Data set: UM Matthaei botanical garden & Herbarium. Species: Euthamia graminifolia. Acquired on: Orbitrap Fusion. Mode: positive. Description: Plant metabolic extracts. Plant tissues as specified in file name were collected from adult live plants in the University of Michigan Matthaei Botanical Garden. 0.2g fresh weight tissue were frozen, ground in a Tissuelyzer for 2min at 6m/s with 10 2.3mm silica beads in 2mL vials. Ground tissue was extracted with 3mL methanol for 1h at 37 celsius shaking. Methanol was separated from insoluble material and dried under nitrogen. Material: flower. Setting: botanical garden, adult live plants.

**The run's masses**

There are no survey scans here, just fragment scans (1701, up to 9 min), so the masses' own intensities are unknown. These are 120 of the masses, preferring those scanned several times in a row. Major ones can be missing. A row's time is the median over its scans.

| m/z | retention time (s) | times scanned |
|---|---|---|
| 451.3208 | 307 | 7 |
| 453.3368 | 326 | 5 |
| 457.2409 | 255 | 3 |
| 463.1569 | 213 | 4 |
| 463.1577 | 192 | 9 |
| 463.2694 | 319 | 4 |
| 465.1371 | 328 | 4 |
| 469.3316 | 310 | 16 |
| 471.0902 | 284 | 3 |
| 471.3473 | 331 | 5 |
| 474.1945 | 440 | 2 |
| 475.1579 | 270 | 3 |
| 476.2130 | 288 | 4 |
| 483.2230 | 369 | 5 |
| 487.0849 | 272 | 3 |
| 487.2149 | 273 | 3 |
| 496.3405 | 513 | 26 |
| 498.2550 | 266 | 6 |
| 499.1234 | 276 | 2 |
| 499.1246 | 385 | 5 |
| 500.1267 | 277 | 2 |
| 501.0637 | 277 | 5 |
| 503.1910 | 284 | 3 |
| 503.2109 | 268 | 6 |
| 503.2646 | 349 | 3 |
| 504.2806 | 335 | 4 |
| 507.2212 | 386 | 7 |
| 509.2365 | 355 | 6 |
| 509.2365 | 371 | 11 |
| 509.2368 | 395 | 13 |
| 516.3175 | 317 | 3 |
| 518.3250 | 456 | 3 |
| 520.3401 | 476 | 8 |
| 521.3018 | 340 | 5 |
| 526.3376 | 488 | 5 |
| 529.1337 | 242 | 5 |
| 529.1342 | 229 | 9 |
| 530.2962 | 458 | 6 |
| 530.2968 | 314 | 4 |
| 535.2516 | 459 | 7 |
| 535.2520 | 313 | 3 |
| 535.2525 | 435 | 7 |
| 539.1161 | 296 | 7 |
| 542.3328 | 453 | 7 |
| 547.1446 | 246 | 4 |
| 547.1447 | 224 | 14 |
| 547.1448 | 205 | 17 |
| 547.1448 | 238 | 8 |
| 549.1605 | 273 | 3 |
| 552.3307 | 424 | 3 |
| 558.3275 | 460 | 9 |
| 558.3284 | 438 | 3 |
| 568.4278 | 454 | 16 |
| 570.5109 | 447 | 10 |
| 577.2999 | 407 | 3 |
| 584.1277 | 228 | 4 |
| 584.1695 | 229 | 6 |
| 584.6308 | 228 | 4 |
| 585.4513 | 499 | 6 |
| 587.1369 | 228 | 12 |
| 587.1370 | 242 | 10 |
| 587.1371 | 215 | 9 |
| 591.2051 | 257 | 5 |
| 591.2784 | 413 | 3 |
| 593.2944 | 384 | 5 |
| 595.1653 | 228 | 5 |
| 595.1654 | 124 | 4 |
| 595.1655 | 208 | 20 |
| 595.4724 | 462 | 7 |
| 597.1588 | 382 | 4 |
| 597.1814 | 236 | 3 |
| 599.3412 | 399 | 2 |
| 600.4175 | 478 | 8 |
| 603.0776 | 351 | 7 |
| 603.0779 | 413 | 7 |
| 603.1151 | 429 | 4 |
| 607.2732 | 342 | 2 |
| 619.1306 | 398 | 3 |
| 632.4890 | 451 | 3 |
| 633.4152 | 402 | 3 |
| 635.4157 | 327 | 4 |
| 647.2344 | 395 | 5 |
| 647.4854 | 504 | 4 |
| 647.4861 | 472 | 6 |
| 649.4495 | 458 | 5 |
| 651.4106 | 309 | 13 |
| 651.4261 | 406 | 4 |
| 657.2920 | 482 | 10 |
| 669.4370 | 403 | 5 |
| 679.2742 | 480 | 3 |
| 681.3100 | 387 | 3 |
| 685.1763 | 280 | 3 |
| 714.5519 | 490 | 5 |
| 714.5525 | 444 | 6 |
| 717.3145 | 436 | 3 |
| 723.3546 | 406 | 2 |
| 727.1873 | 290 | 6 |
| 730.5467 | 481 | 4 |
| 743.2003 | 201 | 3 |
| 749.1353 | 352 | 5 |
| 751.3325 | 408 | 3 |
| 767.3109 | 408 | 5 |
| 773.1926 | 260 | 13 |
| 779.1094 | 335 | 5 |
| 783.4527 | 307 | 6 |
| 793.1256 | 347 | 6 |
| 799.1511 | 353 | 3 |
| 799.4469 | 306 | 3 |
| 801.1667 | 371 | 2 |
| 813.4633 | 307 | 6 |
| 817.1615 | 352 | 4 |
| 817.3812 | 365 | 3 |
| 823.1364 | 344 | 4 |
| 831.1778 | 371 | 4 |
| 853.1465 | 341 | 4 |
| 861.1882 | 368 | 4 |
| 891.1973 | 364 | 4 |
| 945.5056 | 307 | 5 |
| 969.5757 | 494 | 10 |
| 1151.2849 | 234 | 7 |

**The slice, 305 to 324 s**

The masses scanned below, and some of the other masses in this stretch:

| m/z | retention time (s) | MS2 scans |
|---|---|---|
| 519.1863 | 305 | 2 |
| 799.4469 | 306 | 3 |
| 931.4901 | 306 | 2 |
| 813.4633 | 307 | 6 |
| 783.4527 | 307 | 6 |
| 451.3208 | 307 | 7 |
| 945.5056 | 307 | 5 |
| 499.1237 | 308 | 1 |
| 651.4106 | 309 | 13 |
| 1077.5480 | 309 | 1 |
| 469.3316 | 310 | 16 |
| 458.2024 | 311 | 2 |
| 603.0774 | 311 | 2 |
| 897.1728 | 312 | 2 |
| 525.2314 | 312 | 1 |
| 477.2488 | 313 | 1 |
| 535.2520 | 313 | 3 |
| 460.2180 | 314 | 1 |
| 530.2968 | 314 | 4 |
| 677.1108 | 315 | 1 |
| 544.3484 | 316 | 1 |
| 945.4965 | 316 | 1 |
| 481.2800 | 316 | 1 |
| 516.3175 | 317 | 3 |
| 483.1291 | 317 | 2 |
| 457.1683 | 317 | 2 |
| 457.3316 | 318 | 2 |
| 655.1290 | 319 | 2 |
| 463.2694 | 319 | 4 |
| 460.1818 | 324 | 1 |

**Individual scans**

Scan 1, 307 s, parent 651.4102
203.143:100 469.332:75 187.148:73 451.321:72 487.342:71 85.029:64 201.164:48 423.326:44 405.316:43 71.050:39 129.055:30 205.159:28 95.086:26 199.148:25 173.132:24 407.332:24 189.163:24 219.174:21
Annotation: C36H59O10+; most likely C36H58O10 as [M+H]+. No structure assigned.
Assigned peaks: 71.050: C4H7O+; 85.029: C4H5O2+; 95.086: C7H11+; 129.055: C6H9O3+; 173.132: C13H17+; 187.148: C14H19+; 189.163: C14H21+; 199.148: C15H19+; 201.164: C15H21+; 203.143: C14H19O+; 205.159: C14H21O+; 219.174: C15H23O+; 407.332: C29H43O+; 423.326: C29H43O2+; 469.332: C30H45O4+; 487.342: C30H47O5+
Ranked candidates for C36H58O10 [M+H]+: CC1OC(OC(=O)C23CCC(C)(C)C(O)C2C2=CCC4C5(C)CC(O)C(O)C(C)(CO)C5CCC4(C)C2(C)CC3)C(O)C(O)C1O (in silico) (9%); CC1OC(OC2C(O)CC3(C)C(CCC4(C)C3CC=C3C5CC(C)(C)CCC5(C(=O)O)C(O)CC34C)C2(C)CO)C(O)C(O)C1O (4%); not listed (87%)

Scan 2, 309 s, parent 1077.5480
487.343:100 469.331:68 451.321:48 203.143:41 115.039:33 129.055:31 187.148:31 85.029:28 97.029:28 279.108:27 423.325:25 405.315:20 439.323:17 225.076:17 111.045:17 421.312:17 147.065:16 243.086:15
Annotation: C52H85O23+; most likely C52H84O23 as [M+H]+. No structure assigned. Likely class: Prenol lipids.
Assigned peaks: 85.029: C4H5O2+; 97.029: C5H5O2+; 111.045: C6H7O2+; 115.039: C5H7O3+; 129.055: C6H9O3+; 147.065: C6H11O4+; 187.148: C14H19+; 203.143: C14H19O+; 225.076: C11H13O5+; 243.086: C11H15O6+; 279.108: C11H19O8+; 405.315: C29H41O+; 421.312: C29H41O2+; 423.325: C29H43O2+; 439.323: C29H43O3+; 451.321: C30H43O3+; 469.331: C30H45O4+; 487.343: C30H47O5+

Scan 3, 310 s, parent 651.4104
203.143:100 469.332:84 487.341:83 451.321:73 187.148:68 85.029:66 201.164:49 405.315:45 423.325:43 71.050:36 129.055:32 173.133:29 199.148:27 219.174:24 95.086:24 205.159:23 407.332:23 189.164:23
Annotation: C36H59O10+; most likely C36H58O10 as [M+H]+. No structure assigned.
Assigned peaks: 71.050: C4H7O+; 85.029: C4H5O2+; 95.086: C7H11+; 129.055: C6H9O3+; 173.133: C13H17+; 187.148: C14H19+; 189.164: C14H21+; 199.148: C15H19+; 201.164: C15H21+; 203.143: C14H19O+; 205.159: C14H21O+; 219.174: C15H23O+; 407.332: C29H43O+; 423.325: C29H43O2+; 469.332: C30H45O4+; 487.341: C30H47O5+
Ranked candidates for C36H58O10 [M+H]+: CC1OC(OC(=O)C23CCC(C)(C)C(O)C2C2=CCC4C5(C)CC(O)C(O)C(C)(CO)C5CCC4(C)C2(C)CC3)C(O)C(O)C1O (in silico) (9%); CC1OC(OC2C(O)CC3(C)C(CCC4(C)C3CC=C3C5CC(C)(C)CCC5(C(=O)O)C(O)CC34C)C2(C)CO)C(O)C(O)C1O (4%); not listed (87%)

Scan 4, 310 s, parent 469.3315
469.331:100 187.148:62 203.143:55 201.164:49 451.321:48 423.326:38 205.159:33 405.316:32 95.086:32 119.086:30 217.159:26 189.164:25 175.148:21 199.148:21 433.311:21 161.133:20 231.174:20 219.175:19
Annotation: Level 3: related to the [M+H-H2O]+ ion of Asiatic Acid, CC1CCC2(C(=O)O)CCC3(C)C(=CCC4C5(C)CC(O)C(O)C(C)(CO)C5CCC43C)C2C1C, with -H2 (-2.0157 Da). That gives C30H45O4+. The scaffold is a hypothesis.
Assigned peaks: 95.086: C7H11+; 119.086: C9H11+; 161.133: C12H17+; 175.148: C13H19+; 187.148: C14H19+; 189.164: C14H21+; 199.148: C15H19+; 201.164: C15H21+; 203.143: C14H19O+; 205.159: C14H21O+; 217.159: C15H21O+; 219.175: C15H23O+; 405.316: C29H41O+; 423.326: C29H43O2+; 433.311: C30H41O2+; 451.321: C30H43O3+; 469.331: precursor

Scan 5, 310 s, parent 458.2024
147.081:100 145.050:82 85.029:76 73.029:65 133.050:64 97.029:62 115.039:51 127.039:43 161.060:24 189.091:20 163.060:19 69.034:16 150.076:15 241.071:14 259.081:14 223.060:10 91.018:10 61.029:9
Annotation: C21H32NO10+; most likely C21H28O10 as [M+NH4]+. No structure assigned.
Assigned peaks: 61.029: C2H5O2+; 69.034: C4H5O+; 73.029: C3H5O2+; 85.029: C4H5O2+; 97.029: C5H5O2+; 115.039: C5H7O3+; 127.039: C6H7O3+; 133.050: C5H9O4+; 145.050: C6H9O4+; 147.081: C10H11O+; 150.076: C5H12NO4+; 161.060: C10H9O2+; 163.060: C6H11O5+; 189.091: C12H13O2+; 223.060: C11H11O5+; 241.071: C11H13O6+; 259.081: C11H15O7+

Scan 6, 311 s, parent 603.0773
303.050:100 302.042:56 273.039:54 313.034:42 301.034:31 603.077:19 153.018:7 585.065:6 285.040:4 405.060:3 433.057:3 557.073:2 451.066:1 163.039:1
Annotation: Ion formula C30H19O14+; adduct and structure open. Likely class: Flavonoids.
Assigned peaks: 153.018: C7H5O4+; 273.039: C14H9O6+; 301.034: C15H9O7+; 302.042: C15H10O7+•; 303.050: C15H11O7+; 313.034: C16H9O7+; 585.065: C30H17O13+; 603.077: precursor

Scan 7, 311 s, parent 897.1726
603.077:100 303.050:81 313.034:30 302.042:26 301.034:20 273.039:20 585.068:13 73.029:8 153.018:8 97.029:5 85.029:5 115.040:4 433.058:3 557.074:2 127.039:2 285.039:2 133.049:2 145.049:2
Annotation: C41H37O23+; most likely C41H36O23 as [M+H]+. No structure assigned. Likely class: Flavonoids.
Assigned peaks: 73.029: C3H5O2+; 85.029: C4H5O2+; 97.029: C5H5O2+; 115.040: C5H7O3+; 153.018: C7H5O4+; 273.039: C14H9O6+; 301.034: C15H9O7+; 302.042: C15H10O7+•; 303.050: C15H11O7+; 313.034: C16H9O7+; 585.068: C30H17O13+; 603.077: C30H19O14+

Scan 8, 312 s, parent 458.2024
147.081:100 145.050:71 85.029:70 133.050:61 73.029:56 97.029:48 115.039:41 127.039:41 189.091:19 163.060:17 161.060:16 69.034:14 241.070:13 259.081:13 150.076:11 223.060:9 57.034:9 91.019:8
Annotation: C21H32NO10+; most likely C21H28O10 as [M+NH4]+. No structure assigned.
Assigned peaks: 57.034: C3H5O+; 69.034: C4H5O+; 73.029: C3H5O2+; 85.029: C4H5O2+; 97.029: C5H5O2+; 115.039: C5H7O3+; 127.039: C6H7O3+; 133.050: C5H9O4+; 145.050: C6H9O4+; 147.081: C10H11O+; 150.076: C5H12NO4+; 161.060: C10H9O2+; 163.060: C6H11O5+; 189.091: C12H13O2+; 223.060: C11H11O5+; 259.081: C11H15O7+

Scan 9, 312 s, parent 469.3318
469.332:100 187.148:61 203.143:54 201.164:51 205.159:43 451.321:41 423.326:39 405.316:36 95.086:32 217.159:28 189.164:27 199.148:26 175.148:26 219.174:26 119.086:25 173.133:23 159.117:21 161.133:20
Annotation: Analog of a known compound (C=C(C)C1CCC2(C(=O)O)CCC3(C)C(CCC4C5(C)CCC(=O)C(C)(C)C5C(O)CC43C)C12); mass difference -2.0157, -H2. Likely C30H44O4, observed as [M+H]+. Treat the relationship as a lead only.
Assigned peaks: 95.086: C7H11+; 119.086: C9H11+; 159.117: C12H15+; 161.133: C12H17+; 173.133: C13H17+; 175.148: C13H19+; 187.148: C14H19+; 189.164: C14H21+; 199.148: C15H19+; 201.164: C15H21+; 203.143: C14H19O+; 205.159: C14H21O+; 217.159: C15H21O+; 219.174: C15H23O+; 405.316: C29H41O+; 451.321: C30H43O3+; 469.332: precursor

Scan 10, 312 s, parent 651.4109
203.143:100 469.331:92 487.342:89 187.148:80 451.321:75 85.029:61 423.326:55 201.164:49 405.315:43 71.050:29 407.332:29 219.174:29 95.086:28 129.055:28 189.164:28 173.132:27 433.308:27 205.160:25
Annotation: C36H59O10+; most likely C36H58O10 as [M+H]+. No structure assigned.
Assigned peaks: 71.050: C4H7O+; 85.029: C4H5O2+; 95.086: C7H11+; 129.055: C6H9O3+; 173.132: C13H17+; 187.148: C14H19+; 189.164: C14H21+; 201.164: C15H21+; 203.143: C14H19O+; 205.160: C14H21O+; 219.174: C15H23O+; 407.332: C29H43O+; 423.326: C29H43O2+; 469.331: C30H45O4+; 487.342: C30H47O5+
Ranked candidates for C36H58O10 [M+H]+: CC1OC(OC(=O)C23CCC(C)(C)C(O)C2C2=CCC4C5(C)CC(O)C(O)C(C)(CO)C5CCC4(C)C2(C)CC3)C(O)C(O)C1O (in silico) (9%); CC1OC(OC2C(O)CC3(C)C(CCC4(C)C3CC=C3C5CC(C)(C)CCC5(C(=O)O)C(O)CC34C)C2(C)CO)C(O)C(O)C1O (4%); not listed (87%)

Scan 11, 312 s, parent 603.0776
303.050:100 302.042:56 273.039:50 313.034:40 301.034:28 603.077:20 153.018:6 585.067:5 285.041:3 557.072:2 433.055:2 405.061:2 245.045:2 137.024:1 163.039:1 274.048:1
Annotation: Ion formula C30H19O14+; adduct and structure open.
Assigned peaks: 153.018: C7H5O4+; 273.039: C14H9O6+; 301.034: C15H9O7+; 302.042: C15H10O7+•; 303.050: C15H11O7+; 313.034: C16H9O7+; 585.067: C30H17O13+; 603.077: precursor

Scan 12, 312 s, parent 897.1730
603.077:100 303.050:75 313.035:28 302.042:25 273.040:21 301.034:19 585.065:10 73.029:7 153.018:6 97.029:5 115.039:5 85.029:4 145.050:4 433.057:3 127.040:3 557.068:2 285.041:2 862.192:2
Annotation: C41H37O23+; most likely C41H36O23 as [M+H]+. No structure assigned. Likely class: Flavonoids.
Assigned peaks: 73.029: C3H5O2+; 85.029: C4H5O2+; 97.029: C5H5O2+; 115.039: C5H7O3+; 153.018: C7H5O4+; 273.040: C14H9O6+; 301.034: C15H9O7+; 302.042: C15H10O7+•; 303.050: C15H11O7+; 313.035: C16H9O7+; 585.065: C30H17O13+; 603.077: C30H19O14+

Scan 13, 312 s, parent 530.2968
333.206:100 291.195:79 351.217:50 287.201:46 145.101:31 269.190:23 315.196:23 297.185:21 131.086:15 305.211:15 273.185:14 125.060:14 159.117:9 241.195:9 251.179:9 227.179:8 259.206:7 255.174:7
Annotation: C26H44NO10+; most likely C26H40O10 as [M+NH4]+. No structure assigned.
Assigned peaks: 125.060: C7H9O2+; 131.086: C10H11+; 145.101: C11H13+; 159.117: C12H15+; 227.179: C17H23+; 241.195: C18H25+; 251.179: C19H23+; 255.174: C18H23O+; 259.206: C18H27O+; 269.190: C19H25O+; 273.185: C18H25O2+; 287.201: C19H27O2+; 291.195: C18H27O3+; 305.211: C19H29O3+; 333.206: C20H29O4+; 351.217: C20H31O5+

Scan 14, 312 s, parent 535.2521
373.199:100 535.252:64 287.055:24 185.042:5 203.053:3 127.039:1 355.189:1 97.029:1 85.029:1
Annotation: Appears at about the same time as scan 13, and the two masses fit one molecule, C26H40O10, as [M+NH4]+ there and [M+Na]+ here. The ion is then C26H40NaO10+.
Assigned peaks: 185.042: C6H10NaO5+; 287.055: C15H11O6+; 373.199: C20H30NaO5+; 535.252: precursor

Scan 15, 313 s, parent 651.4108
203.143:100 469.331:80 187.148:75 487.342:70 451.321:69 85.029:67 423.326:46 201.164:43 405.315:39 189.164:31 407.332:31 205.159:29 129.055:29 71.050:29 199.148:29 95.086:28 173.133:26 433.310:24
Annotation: C36H59O10+; most likely C36H58O10 as [M+H]+. No structure assigned.
Assigned peaks: 71.050: C4H7O+; 85.029: C4H5O2+; 95.086: C7H11+; 129.055: C6H9O3+; 173.133: C13H17+; 187.148: C14H19+; 189.164: C14H21+; 199.148: C15H19+; 201.164: C15H21+; 203.143: C14H19O+; 205.159: C14H21O+; 407.332: C29H43O+; 423.326: C29H43O2+; 469.331: C30H45O4+; 487.342: C30H47O5+
Ranked candidates for C36H58O10 [M+H]+: CC1OC(OC(=O)C23CCC(C)(C)C(O)C2C2=CCC4C5(C)CC(O)C(O)C(C)(CO)C5CCC4(C)C2(C)CC3)C(O)C(O)C1O (in silico) (9%); CC1OC(OC2C(O)CC3(C)C(CCC4(C)C3CC=C3C5CC(C)(C)CCC5(C(=O)O)C(O)CC34C)C2(C)CO)C(O)C(O)C1O (4%); not listed (87%)

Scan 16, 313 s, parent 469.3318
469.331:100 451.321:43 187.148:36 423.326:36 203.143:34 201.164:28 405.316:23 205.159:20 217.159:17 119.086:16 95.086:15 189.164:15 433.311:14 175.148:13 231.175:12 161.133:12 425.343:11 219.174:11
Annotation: Ion formula C30H45O4+; adduct and structure open. Likely class: Prenol lipids.
Assigned peaks: 95.086: C7H11+; 119.086: C9H11+; 161.133: C12H17+; 175.148: C13H19+; 187.148: C14H19+; 189.164: C14H21+; 201.164: C15H21+; 203.143: C14H19O+; 205.159: C14H21O+; 217.159: C15H21O+; 219.174: C15H23O+; 231.175: C16H23O+; 405.316: C29H41O+; 423.326: C29H43O2+; 425.343: C29H45O2+; 433.311: C30H41O2+; 451.321: C30H43O3+; 469.331: precursor

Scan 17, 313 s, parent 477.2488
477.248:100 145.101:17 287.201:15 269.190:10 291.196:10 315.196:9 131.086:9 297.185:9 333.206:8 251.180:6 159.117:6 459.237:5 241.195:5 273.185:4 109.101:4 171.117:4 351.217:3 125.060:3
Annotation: Comes out with scan 13, and together they fit one molecule, C26H40O10, as [M+NH4]+ there and [M+H-2H2O]+ here. The ion is then C26H37O8+.
Assigned peaks: 109.101: C8H13+; 125.060: C7H9O2+; 131.086: C10H11+; 145.101: C11H13+; 159.117: C12H15+; 171.117: C13H15+; 241.195: C18H25+; 251.180: C19H23+; 269.190: C19H25O+; 273.185: C18H25O2+; 287.201: C19H27O2+; 291.196: C18H27O3+; 297.185: C20H25O2+; 315.196: C20H27O3+; 333.206: C20H29O4+; 351.217: C20H31O5+; 459.237: C26H35O7+; 477.248: precursor

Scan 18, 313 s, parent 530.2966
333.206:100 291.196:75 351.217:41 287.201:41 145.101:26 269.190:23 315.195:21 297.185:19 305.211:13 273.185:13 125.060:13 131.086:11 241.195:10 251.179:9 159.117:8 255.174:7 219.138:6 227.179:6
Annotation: C26H44NO10+; most likely C26H40O10 as [M+NH4]+. No structure assigned.
Assigned peaks: 125.060: C7H9O2+; 131.086: C10H11+; 145.101: C11H13+; 159.117: C12H15+; 219.138: C14H19O2+; 227.179: C17H23+; 241.195: C18H25+; 251.179: C19H23+; 255.174: C18H23O+; 269.190: C19H25O+; 273.185: C18H25O2+; 287.201: C19H27O2+; 291.196: C18H27O3+; 305.211: C19H29O3+; 333.206: C20H29O4+; 351.217: C20H31O5+

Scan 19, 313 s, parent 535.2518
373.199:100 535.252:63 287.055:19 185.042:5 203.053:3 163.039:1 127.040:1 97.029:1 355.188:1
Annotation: Elutes with scan 13, and together they fit one molecule, C26H40O10, as [M+NH4]+ there and [M+Na]+ here. So this ion is probably C26H40NaO10+.
Assigned peaks: 185.042: C6H10NaO5+; 287.055: C15H11O6+; 373.199: C20H30NaO5+; 535.252: precursor

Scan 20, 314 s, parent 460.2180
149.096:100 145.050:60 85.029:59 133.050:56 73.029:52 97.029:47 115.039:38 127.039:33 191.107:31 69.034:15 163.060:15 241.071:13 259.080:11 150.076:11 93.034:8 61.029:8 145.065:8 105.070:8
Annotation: C21H34NO10+; most likely C21H30O10 as [M+NH4]+. No structure assigned. Likely class: Fatty Acyls.
Assigned peaks: 61.029: C2H5O2+; 69.034: C4H5O+; 73.029: C3H5O2+; 85.029: C4H5O2+; 93.034: C6H5O+; 97.029: C5H5O2+; 105.070: C8H9+; 115.039: C5H7O3+; 127.039: C6H7O3+; 133.050: C5H9O4+; 145.050: C6H9O4+; 145.065: C10H9O+; 149.096: C10H13O+; 150.076: C5H12NO4+; 163.060: C6H11O5+; 191.107: C12H15O2+; 241.071: C11H13O6+

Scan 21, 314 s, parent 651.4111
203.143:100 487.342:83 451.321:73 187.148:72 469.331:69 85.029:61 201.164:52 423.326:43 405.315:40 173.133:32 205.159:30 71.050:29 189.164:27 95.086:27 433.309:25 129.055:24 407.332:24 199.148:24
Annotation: C36H59O10+; most likely C36H58O10 as [M+H]+. No structure assigned.
Assigned peaks: 71.050: C4H7O+; 85.029: C4H5O2+; 95.086: C7H11+; 129.055: C6H9O3+; 173.133: C13H17+; 187.148: C14H19+; 189.164: C14H21+; 199.148: C15H19+; 201.164: C15H21+; 203.143: C14H19O+; 205.159: C14H21O+; 407.332: C29H43O+; 423.326: C29H43O2+; 469.331: C30H45O4+; 487.342: C30H47O5+
Ranked candidates for C36H58O10 [M+H]+: CC1OC(OC(=O)C23CCC(C)(C)C(O)C2C2=CCC4C5(C)CC(O)C(O)C(C)(CO)C5CCC4(C)C2(C)CC3)C(O)C(O)C1O (in silico) (9%); CC1OC(OC2C(O)CC3(C)C(CCC4(C)C3CC=C3C5CC(C)(C)CCC5(C(=O)O)C(O)CC34C)C2(C)CO)C(O)C(O)C1O (4%); not listed (87%)

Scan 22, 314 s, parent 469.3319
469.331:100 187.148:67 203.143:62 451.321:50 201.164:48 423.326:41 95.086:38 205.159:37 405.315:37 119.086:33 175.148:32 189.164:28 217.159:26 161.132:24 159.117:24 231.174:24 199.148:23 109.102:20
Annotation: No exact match. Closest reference: Asiatic Acid, CC1CCC2(C(=O)O)CCC3(C)C(=CCC4C5(C)CC(O)C(O)C(C)(CO)C5CCC43C)C2C1C ([M+H-H2O]+ 471.3469), shifted by -2.0157 (-H2). Ion formula C30H45O4+. The link is tentative.
Assigned peaks: 95.086: C7H11+; 109.102: C8H13+; 119.086: C9H11+; 159.117: C12H15+; 161.132: C12H17+; 175.148: C13H19+; 187.148: C14H19+; 189.164: C14H21+; 199.148: C15H19+; 201.164: C15H21+; 203.143: C14H19O+; 205.159: C14H21O+; 217.159: C15H21O+; 405.315: C29H41O+; 423.326: C29H43O2+; 451.321: C30H43O3+; 469.331: precursor

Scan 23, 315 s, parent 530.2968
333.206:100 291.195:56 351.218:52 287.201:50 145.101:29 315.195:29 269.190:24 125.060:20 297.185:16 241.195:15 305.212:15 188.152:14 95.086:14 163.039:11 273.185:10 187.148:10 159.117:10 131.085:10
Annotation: C26H44NO10+; most likely C26H40O10 as [M+NH4]+. No structure assigned.
Assigned peaks: 95.086: C7H11+; 125.060: C7H9O2+; 131.085: C10H11+; 145.101: C11H13+; 159.117: C12H15+; 163.039: C9H7O3+; 187.148: C14H19+; 241.195: C18H25+; 269.190: C19H25O+; 273.185: C18H25O2+; 287.201: C19H27O2+; 291.195: C18H27O3+; 305.212: C19H29O3+; 333.206: C20H29O4+; 351.218: C20H31O5+

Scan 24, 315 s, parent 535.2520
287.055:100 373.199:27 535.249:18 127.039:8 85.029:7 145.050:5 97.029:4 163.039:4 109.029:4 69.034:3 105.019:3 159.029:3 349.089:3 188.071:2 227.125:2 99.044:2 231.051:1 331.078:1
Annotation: Comes out with scan 13, and together they fit one molecule, C26H40O10, as [M+NH4]+ there and [M+Na]+ here. So this ion is probably C26H40NaO10+.
Assigned peaks: 85.029: C4H5O2+; 97.029: C5H5O2+; 127.039: C6H7O3+; 145.050: C6H9O4+; 163.039: C9H7O3+; 287.055: C15H11O6+; 373.199: C20H30NaO5+; 535.249: precursor

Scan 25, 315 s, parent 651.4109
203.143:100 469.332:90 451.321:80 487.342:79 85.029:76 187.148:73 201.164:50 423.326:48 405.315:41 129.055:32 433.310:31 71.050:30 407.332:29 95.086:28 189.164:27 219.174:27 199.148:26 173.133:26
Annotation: C36H59O10+; most likely C36H58O10 as [M+H]+. No structure assigned.
Assigned peaks: 71.050: C4H7O+; 85.029: C4H5O2+; 95.086: C7H11+; 129.055: C6H9O3+; 173.133: C13H17+; 187.148: C14H19+; 189.164: C14H21+; 199.148: C15H19+; 201.164: C15H21+; 203.143: C14H19O+; 219.174: C15H23O+; 407.332: C29H43O+; 423.326: C29H43O2+; 469.332: C30H45O4+; 487.342: C30H47O5+
Ranked candidates for C36H58O10 [M+H]+: CC1OC(OC(=O)C23CCC(C)(C)C(O)C2C2=CCC4C5(C)CC(O)C(O)C(C)(CO)C5CCC4(C)C2(C)CC3)C(O)C(O)C1O (in silico) (9%); CC1OC(OC2C(O)CC3(C)C(CCC4(C)C3CC=C3C5CC(C)(C)CCC5(C(=O)O)C(O)CC34C)C2(C)CO)C(O)C(O)C1O (4%); not listed (87%)

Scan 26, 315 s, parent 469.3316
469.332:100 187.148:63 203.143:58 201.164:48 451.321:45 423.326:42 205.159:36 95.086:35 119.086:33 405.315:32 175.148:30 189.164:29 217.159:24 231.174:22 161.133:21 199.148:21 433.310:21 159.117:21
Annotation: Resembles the [M+H]+ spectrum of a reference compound (C=C(C)C1CCC2(C(=O)O)CCC3(C)C(CCC4C5(C)CCC(=O)C(C)(C)C5C(O)CC43C)C12, m/z 471.3469); the precursor differs by -H2. That gives C30H44O4 ([M+H]+). Probably two fewer hydrogens (one more ring or double bond); the site is not known. Treat the relationship as a lead only.
Assigned peaks: 95.086: C7H11+; 119.086: C9H11+; 159.117: C12H15+; 161.133: C12H17+; 175.148: C13H19+; 187.148: C14H19+; 189.164: C14H21+; 199.148: C15H19+; 201.164: C15H21+; 203.143: C14H19O+; 205.159: C14H21O+; 217.159: C15H21O+; 231.174: C16H23O+; 405.315: C29H41O+; 433.310: C30H41O2+; 451.321: C30H43O3+; 469.332: precursor

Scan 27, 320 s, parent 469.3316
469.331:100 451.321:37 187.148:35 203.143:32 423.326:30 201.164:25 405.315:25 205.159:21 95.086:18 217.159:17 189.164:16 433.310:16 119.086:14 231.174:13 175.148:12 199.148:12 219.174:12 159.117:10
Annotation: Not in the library, but it fragments like Hederagenin (CC1(C)CCC2(C(=O)O)CCC3(C)C(=CCC4C5(C)CCC(O)C(C)(CO)C5CCC43C)C2C1) offset by -4.0313 = -H4. So [M+H]+ of C30H44O4. The link is tentative.
Assigned peaks: 95.086: C7H11+; 119.086: C9H11+; 159.117: C12H15+; 175.148: C13H19+; 187.148: C14H19+; 189.164: C14H21+; 199.148: C15H19+; 201.164: C15H21+; 203.143: C14H19O+; 205.159: C14H21O+; 217.159: C15H21O+; 219.174: C15H23O+; 405.315: C29H41O+; 423.326: C29H43O2+; 433.310: C30H41O2+; 451.321: C30H43O3+; 469.331: precursor

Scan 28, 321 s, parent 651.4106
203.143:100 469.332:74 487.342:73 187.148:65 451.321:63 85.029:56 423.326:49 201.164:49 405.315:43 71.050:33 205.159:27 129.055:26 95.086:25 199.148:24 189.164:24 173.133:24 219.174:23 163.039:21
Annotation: C36H59O10+; most likely C36H58O10 as [M+H]+. No structure assigned.
Assigned peaks: 71.050: C4H7O+; 85.029: C4H5O2+; 95.086: C7H11+; 129.055: C6H9O3+; 163.039: C9H7O3+; 173.133: C13H17+; 187.148: C14H19+; 189.164: C14H21+; 199.148: C15H19+; 201.164: C15H21+; 203.143: C14H19O+; 205.159: C14H21O+; 219.174: C15H23O+; 423.326: C29H43O2+; 469.332: C30H45O4+; 487.342: C30H47O5+
Ranked candidates for C36H58O10 [M+H]+: CC1OC(OC(=O)C23CCC(C)(C)C(O)C2C2=CCC4C5(C)CC(O)C(O)C(C)(CO)C5CCC4(C)C2(C)CC3)C(O)C(O)C1O (in silico) (9%); CC1OC(OC2C(O)CC3(C)C(CCC4(C)C3CC=C3C5CC(C)(C)CCC5(C(=O)O)C(O)CC34C)C2(C)CO)C(O)C(O)C1O (4%); not listed (87%)

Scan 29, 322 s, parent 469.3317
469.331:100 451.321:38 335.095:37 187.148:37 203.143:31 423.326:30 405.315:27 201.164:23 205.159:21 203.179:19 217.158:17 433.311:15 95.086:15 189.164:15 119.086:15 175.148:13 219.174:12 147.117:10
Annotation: Ion formula C30H45O4+; adduct and structure open.
Assigned peaks: 95.086: C7H11+; 119.086: C9H11+; 147.117: C11H15+; 175.148: C13H19+; 187.148: C14H19+; 189.164: C14H21+; 201.164: C15H21+; 203.143: C14H19O+; 203.179: C15H23+; 205.159: C14H21O+; 217.158: C15H21O+; 219.174: C15H23O+; 405.315: C29H41O+; 423.326: C29H43O2+; 433.311: C30H41O2+; 451.321: C30H43O3+; 469.331: precursor

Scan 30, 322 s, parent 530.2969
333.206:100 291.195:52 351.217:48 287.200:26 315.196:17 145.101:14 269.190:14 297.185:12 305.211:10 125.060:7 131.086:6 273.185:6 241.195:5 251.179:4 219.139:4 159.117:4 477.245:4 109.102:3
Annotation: C26H44NO10+; most likely C26H40O10 as [M+NH4]+. No structure assigned.
Assigned peaks: 125.060: C7H9O2+; 131.086: C10H11+; 145.101: C11H13+; 219.139: C14H19O2+; 241.195: C18H25+; 251.179: C19H23+; 269.190: C19H25O+; 273.185: C18H25O2+; 287.200: C19H27O2+; 291.195: C18H27O3+; 305.211: C19H29O3+; 333.206: C20H29O4+; 351.217: C20H31O5+

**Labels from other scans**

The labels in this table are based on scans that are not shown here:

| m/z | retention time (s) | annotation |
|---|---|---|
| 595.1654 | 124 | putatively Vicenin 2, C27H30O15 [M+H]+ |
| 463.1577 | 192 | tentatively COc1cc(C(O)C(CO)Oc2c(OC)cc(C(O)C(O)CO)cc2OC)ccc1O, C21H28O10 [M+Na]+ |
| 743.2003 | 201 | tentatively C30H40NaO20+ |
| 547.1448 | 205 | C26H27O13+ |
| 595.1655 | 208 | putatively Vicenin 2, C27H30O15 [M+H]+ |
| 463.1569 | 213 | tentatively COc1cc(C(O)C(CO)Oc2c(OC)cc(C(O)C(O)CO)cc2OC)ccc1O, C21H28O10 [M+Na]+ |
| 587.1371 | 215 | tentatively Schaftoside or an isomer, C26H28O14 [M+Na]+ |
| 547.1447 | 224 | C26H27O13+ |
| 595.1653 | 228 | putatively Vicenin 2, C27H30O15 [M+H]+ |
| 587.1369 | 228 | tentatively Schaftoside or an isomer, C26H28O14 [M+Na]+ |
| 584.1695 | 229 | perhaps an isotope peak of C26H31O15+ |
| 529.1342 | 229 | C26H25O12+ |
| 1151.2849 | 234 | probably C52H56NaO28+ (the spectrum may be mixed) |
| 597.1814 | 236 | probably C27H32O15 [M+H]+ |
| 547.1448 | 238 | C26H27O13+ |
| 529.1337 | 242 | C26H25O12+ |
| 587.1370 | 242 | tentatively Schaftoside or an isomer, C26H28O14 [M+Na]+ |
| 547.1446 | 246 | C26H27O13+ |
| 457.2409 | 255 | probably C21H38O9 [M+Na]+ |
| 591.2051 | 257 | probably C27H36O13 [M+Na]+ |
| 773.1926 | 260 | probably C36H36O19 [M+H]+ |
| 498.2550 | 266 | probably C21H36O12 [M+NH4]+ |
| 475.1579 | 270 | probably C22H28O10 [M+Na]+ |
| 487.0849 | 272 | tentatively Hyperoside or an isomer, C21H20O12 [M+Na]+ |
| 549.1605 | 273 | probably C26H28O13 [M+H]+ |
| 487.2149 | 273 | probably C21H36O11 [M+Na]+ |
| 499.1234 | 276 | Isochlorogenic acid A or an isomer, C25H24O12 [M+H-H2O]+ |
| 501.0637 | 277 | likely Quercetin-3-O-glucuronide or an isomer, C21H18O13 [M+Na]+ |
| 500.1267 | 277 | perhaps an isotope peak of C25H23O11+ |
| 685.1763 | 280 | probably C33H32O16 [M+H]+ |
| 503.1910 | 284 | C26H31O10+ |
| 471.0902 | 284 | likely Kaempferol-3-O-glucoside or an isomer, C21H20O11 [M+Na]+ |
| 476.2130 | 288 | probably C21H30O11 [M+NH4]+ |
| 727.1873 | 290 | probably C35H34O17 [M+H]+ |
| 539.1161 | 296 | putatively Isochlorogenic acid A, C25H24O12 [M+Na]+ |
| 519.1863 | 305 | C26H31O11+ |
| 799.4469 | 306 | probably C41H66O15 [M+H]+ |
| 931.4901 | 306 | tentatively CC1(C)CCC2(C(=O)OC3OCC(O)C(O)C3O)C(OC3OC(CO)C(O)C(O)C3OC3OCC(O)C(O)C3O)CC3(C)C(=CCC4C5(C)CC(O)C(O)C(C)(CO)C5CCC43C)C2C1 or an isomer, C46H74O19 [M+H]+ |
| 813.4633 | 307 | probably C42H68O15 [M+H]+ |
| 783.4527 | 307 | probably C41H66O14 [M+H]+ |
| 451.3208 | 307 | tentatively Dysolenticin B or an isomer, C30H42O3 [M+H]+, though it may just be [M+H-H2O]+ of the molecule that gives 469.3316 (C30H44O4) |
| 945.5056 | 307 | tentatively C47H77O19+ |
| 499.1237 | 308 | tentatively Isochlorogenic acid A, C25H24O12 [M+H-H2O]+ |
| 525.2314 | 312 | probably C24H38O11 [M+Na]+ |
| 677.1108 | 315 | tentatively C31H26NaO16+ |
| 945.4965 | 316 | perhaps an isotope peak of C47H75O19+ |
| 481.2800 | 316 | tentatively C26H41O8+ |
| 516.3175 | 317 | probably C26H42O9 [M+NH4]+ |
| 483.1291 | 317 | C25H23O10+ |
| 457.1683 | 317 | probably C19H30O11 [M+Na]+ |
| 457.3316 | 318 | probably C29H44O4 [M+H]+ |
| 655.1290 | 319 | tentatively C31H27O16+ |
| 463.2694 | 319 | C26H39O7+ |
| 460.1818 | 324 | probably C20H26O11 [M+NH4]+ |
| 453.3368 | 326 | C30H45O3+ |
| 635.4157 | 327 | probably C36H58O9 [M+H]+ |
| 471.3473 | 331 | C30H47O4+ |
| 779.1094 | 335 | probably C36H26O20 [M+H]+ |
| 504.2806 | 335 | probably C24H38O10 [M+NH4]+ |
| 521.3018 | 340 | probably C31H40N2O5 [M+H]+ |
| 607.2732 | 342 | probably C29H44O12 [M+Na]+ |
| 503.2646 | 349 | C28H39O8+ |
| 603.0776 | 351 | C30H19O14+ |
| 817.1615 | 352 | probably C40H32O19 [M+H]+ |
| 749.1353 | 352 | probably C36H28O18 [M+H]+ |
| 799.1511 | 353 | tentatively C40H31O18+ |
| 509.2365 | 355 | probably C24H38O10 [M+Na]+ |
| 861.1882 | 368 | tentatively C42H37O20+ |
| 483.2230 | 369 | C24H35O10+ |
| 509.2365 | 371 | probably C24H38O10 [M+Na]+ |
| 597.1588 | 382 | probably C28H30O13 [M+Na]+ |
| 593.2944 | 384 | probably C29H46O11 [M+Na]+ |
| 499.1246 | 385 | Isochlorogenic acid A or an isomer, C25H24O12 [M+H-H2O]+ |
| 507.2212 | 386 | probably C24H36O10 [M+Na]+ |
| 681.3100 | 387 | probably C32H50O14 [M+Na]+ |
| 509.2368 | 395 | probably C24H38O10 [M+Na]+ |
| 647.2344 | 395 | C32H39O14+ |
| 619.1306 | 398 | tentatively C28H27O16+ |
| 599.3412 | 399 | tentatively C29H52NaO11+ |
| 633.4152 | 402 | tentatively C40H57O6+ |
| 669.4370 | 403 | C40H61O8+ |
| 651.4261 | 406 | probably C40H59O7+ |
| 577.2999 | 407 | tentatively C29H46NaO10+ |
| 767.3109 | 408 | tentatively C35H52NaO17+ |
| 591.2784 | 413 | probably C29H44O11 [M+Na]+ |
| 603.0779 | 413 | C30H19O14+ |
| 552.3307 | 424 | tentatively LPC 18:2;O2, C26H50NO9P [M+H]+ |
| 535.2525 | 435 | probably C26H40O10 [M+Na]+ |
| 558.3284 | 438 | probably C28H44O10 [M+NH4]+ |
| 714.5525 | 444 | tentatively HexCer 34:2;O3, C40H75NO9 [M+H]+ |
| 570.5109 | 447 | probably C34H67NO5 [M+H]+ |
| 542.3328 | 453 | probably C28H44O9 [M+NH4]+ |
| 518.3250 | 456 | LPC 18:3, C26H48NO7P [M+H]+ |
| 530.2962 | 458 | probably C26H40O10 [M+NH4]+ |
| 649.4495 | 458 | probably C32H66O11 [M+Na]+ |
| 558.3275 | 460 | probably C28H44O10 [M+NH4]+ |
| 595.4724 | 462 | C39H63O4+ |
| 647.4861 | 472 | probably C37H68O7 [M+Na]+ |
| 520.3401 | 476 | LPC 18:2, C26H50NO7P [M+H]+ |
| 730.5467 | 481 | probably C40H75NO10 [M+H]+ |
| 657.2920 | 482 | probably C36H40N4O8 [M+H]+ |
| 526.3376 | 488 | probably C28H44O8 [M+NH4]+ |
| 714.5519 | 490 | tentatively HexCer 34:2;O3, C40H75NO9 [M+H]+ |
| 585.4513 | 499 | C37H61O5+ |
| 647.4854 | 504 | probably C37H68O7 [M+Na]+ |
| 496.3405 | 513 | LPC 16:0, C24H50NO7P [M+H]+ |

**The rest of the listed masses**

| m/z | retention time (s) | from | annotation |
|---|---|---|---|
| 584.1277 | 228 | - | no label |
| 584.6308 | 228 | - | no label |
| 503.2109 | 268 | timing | probably [M+Na]+ of the molecule that gives 498.2550 (C21H36O12) |
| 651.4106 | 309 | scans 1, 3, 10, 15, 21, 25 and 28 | probably C36H58O10 [M+H]+ |
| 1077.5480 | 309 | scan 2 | probably C52H84O23 [M+H]+ |
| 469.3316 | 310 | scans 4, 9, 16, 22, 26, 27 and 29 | probably C30H44O4 [M+H]+ |
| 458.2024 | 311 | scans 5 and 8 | probably C21H28O10 [M+NH4]+ |
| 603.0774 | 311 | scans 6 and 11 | C30H19O14+ |
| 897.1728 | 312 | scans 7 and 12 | probably C41H36O23 [M+H]+ |
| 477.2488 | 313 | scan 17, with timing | probably [M+H-2H2O]+ of the molecule that gives 530.2968 (C26H40O10) |
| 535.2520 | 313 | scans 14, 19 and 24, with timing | probably [M+Na]+ of the molecule that gives 530.2968 (C26H40O10) |
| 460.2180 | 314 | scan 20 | probably C21H30O10 [M+NH4]+ |
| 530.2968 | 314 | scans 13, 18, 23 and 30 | probably C26H40O10 [M+NH4]+ |
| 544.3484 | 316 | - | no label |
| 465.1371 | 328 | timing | probably [M+Na]+ of the molecule that gives 460.1818 (C20H26O11) |
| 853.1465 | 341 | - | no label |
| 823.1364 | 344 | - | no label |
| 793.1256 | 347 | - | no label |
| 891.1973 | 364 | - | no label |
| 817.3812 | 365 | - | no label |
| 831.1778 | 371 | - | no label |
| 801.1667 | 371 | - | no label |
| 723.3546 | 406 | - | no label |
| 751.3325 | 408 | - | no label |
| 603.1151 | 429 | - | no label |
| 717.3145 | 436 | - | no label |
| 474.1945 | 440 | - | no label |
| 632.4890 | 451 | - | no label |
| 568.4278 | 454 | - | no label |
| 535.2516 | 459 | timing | probably [M+Na]+ of the molecule that gives 530.2962 (C26H40O10) |
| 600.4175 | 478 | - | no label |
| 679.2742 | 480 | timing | probably [M+Na]+ of the molecule that gives 657.2920 (C36H40N4O8) |
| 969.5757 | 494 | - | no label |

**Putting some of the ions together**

- At 266 s, 2 masses probably come from one molecule, C21H36O12: 498.2550 [M+NH4]+ and 503.2109 [M+Na]+.
- At 314 s, 3 masses probably come from one molecule, C26H40O10: 530.2968 [M+NH4]+, 535.2520 [M+Na]+ and 477.2488 [M+H-2H2O]+.
- At 324 s, 2 masses probably come from one molecule, C20H26O11: 460.1818 [M+NH4]+ and 465.1371 [M+Na]+.
- At 458 s, 2 masses probably come from one molecule, C26H40O10: 530.2962 [M+NH4]+ and 535.2516 [M+Na]+.
- At 482 s, 2 masses probably come from one molecule, C36H40N4O8: 657.2920 [M+H]+ and 679.2742 [M+Na]+.